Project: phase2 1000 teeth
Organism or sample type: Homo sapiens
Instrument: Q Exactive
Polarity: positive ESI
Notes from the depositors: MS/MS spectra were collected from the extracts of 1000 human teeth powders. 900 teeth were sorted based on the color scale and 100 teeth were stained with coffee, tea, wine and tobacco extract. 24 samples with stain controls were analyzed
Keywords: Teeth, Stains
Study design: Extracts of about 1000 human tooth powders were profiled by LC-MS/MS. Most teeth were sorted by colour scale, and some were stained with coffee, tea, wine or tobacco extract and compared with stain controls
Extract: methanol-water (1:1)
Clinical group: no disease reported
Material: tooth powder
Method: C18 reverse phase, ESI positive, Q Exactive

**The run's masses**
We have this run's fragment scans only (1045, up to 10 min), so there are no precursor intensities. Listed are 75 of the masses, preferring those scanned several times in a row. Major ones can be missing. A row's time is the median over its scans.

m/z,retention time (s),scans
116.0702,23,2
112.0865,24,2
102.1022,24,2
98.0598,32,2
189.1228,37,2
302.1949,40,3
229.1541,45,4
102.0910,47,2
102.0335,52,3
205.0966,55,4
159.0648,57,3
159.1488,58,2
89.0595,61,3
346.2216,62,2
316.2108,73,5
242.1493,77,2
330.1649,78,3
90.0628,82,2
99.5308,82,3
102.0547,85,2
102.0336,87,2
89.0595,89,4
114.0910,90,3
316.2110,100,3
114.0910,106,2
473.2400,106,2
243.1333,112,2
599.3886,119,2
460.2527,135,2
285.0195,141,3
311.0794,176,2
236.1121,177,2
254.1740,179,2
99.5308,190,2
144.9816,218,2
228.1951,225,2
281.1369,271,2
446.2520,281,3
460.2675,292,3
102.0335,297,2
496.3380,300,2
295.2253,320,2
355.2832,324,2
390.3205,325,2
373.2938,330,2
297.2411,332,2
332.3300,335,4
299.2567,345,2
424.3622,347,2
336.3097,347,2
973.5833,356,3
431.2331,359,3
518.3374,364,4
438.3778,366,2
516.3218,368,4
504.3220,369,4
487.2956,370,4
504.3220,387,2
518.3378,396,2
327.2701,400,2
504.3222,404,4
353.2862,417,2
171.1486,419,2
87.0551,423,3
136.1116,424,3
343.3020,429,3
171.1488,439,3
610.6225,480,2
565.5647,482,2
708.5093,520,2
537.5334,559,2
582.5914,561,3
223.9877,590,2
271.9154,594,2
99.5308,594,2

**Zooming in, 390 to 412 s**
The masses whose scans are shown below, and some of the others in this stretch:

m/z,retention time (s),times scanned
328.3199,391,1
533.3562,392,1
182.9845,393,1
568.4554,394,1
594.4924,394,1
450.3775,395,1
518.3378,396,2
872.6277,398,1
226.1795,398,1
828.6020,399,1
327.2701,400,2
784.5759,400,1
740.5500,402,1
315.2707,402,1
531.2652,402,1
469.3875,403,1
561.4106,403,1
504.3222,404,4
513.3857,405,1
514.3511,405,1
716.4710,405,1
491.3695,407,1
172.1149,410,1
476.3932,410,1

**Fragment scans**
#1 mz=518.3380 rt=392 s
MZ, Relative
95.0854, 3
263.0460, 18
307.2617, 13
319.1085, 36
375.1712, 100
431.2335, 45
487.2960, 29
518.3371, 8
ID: Neutral losses: CH5N to 487.2960. Formula candidates: C30H49NO4P+, score 0.42. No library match.

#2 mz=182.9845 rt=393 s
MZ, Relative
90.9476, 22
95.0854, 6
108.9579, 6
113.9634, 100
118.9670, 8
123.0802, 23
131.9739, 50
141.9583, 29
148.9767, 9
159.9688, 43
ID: Reads as inorganic or metal-containing ion. This scan alone may not settle the call.

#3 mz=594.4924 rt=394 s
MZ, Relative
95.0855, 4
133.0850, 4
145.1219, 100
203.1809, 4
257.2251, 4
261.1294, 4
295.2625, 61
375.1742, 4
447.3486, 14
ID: Formula candidates: C32H68NO8+, score 0.81. Top candidate: [M+NH4]+ of C32H64O8. Under C32H68NO8+: assigned product ions: 295.2625 C19H35O2+, 257.2251 C19H29+, 145.1219 C8H17O2+. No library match.

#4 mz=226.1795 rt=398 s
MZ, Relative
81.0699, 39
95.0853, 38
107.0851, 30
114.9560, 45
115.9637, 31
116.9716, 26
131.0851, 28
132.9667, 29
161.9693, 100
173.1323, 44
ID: Ion formula probably C13H24NO2+.

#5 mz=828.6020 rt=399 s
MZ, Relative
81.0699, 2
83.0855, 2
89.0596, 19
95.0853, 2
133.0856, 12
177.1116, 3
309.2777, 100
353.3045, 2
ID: [M+NH4]+ of C42H82O14; a weak lead is CCCCCCCCC=CCCCCCCCC(=O)OCCOCCOCCOCCOCCOCCOCCOCCOCCOCCOCCOCCO or something close to it.
Peaks: 309.2777 = C20H37O2+; 133.0856 = C6H13O3+; 89.0596 = C4H9O2+

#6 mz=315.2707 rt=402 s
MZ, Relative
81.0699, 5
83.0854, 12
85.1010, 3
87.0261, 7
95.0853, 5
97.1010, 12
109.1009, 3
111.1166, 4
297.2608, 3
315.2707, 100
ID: C19H39OS+; most likely C19H38OS as [M+H]+. No structure assigned.
Peaks: 315.2707 = C19H39OS+ precursor; 297.2608 = C19H37S+ (H2O lost); 111.1166 = C8H15+; 109.1009 = C8H13+; 97.1010 = C7H13+; 95.0853 = C7H11+; 87.0261 = C4H7S+; 85.1010 = C6H13+; 83.0854 = C6H11+; 81.0699 = C6H9+

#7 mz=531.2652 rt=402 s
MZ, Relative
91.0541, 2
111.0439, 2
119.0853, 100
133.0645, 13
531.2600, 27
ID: Small ions: 119.0853 C9H11+. Formula candidates: C23H39N4O10+, score 0.10. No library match.

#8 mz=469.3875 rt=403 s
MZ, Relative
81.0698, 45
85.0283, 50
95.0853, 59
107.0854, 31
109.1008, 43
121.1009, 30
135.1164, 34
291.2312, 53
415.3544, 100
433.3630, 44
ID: Ion formula probably C28H53O5+. This scan alone may not settle the call.
Peaks: 415.3544 = C28H47O2+ (3 H2O lost); 135.1164 = C10H15+; 121.1009 = C9H13+; 109.1008 = C8H13+; 107.0854 = C8H11+; 95.0853 = C7H11+; 85.0283 = C4H5O2+; 81.0698 = C6H9+

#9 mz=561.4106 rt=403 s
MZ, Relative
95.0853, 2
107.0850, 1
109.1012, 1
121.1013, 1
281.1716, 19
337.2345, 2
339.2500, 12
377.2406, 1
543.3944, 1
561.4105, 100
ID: C32H58NaO6+; most likely C32H58O6 as [M+Na]+. No structure assigned. Another ion of the same compound would help confirm this.
Peaks: 561.4105 = C32H58NaO6+ precursor; 339.2500 = C18H36NaO4+; 337.2345 = C18H34NaO4+; 281.1716 = C14H26NaO4+; 121.1013 = C9H13+; 109.1012 = C8H13+; 107.0850 = C8H11+; 95.0853 = C7H11+

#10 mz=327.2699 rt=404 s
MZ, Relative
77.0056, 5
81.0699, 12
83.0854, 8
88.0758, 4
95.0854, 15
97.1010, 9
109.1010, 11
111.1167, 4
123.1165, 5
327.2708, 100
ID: Ion formula probably C20H39OS+.
Peaks: 327.2708 = C20H39OS+ precursor; 123.1165 = C9H15+; 111.1167 = C8H15+; 109.1010 = C8H13+; 97.1010 = C7H13+; 95.0854 = C7H11+; 83.0854 = C6H11+; 81.0699 = C6H9+; 77.0056 = C2H5OS+

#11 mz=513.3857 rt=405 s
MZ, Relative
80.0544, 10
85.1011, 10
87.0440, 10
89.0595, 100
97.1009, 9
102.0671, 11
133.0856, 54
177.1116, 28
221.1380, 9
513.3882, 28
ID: Small ions: 133.0856 C6H13O3+, 97.1009 C7H13+, 89.0595 C4H9O2+, 87.0440 C4H7O2+, 85.1011 C6H13+. Formula: undetermined. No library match.

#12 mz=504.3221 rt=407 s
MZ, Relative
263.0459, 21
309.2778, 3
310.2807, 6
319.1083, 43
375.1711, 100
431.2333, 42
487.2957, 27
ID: [M+NH4]+ of C29H43O4P; best candidate, uncertain: CC(C)(C)c1cc2c(c(C(C)(C)C)c1)OP(=O)(O)Oc1c(cc(C(C)(C)C)cc1C(C)(C)C)C2.
Peaks: 487.2957 = C29H44O4P+ (NH3 lost); 431.2333 = C25H36O4P+ (C4H11N lost); 375.1711 = C21H28O4P+; 319.1083 = C17H20O4P+; 263.0459 = C13H12O4P+
Possible structures for C29H43O4P [M+NH4]+ (probability): CC(C)(C)c1cc2c(c(C(C)(C)C)c1)OP(=O)(O)Oc1c(cc(C(C)(C)C)cc1C(C)(C)C)C2: 63%; something else: 37%

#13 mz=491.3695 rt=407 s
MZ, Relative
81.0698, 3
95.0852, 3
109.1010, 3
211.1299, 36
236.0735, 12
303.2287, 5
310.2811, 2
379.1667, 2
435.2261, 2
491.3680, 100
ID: Ion formula probably C28H52NaO5+. This scan alone may not settle the call.
Peaks: 491.3680 = C28H52NaO5+ precursor; 303.2287 = C18H32NaO2+; 211.1299 = C10H20NaO3+; 109.1010 = C8H13+; 95.0852 = C7H11+; 81.0698 = C6H9+

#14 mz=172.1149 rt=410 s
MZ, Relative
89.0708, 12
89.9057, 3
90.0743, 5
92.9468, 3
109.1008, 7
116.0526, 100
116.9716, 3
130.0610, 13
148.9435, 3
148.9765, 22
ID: C9H18NS+; most likely C9H17NS as [M+H]+. No structure assigned.
Peaks: 116.0526 = C5H10NS+ (C4H8 lost); 109.1008 = C8H13+ (CH5NS lost)
Possible structures for C9H17NS [M+H]+ (probability): CC1=NC(CC(C)C)SC1C: 9%; CCC(C)CCCCN=C=S (in silico): 3%; something else: 88%

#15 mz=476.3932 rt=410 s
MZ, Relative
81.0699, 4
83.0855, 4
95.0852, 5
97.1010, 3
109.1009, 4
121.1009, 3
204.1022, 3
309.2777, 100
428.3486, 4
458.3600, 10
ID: The ion is C26H54NO6+. Much of the strong signal is not assigned to this ion.

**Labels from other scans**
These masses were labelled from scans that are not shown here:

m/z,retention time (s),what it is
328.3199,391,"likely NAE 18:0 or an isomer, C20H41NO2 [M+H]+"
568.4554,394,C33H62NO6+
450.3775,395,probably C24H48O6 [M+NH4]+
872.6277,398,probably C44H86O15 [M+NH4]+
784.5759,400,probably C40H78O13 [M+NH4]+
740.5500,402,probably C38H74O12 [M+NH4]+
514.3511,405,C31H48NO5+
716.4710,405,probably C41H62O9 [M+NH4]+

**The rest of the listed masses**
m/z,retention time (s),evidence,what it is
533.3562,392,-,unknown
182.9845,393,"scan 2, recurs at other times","probably an inorganic or metal-containing ion (perhaps background, or a peak's tail)"
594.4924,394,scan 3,unknown
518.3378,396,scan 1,unknown
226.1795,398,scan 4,tentatively C13H24NO2+
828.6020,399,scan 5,"tentatively CCCCCCCCC=CCCCCCCCC(=O)OCCOCCOCCOCCOCCOCCOCCOCCOCCOCCOCCOCCO or an isomer, C42H82O14 [M+NH4]+, usually a lab contaminant"
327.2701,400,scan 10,tentatively C20H39OS+
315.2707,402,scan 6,probably C19H38OS [M+H]+
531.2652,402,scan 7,unknown
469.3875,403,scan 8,tentatively C28H53O5+
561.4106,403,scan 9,probably C32H58O6 [M+Na]+
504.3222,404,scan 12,"tentatively CC(C)(C)c1cc2c(c(C(C)(C)C)c1)OP(=O)(O)Oc1c(cc(C(C)(C)C)cc1C(C)(C)C)C2, C29H43O4P [M+NH4]+, usually a lab contaminant"
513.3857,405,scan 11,unknown
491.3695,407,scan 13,tentatively C28H52NaO5+
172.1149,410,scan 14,probably C9H17NS [M+H]+
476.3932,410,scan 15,probably C26H54NO6+ (the spectrum may be mixed)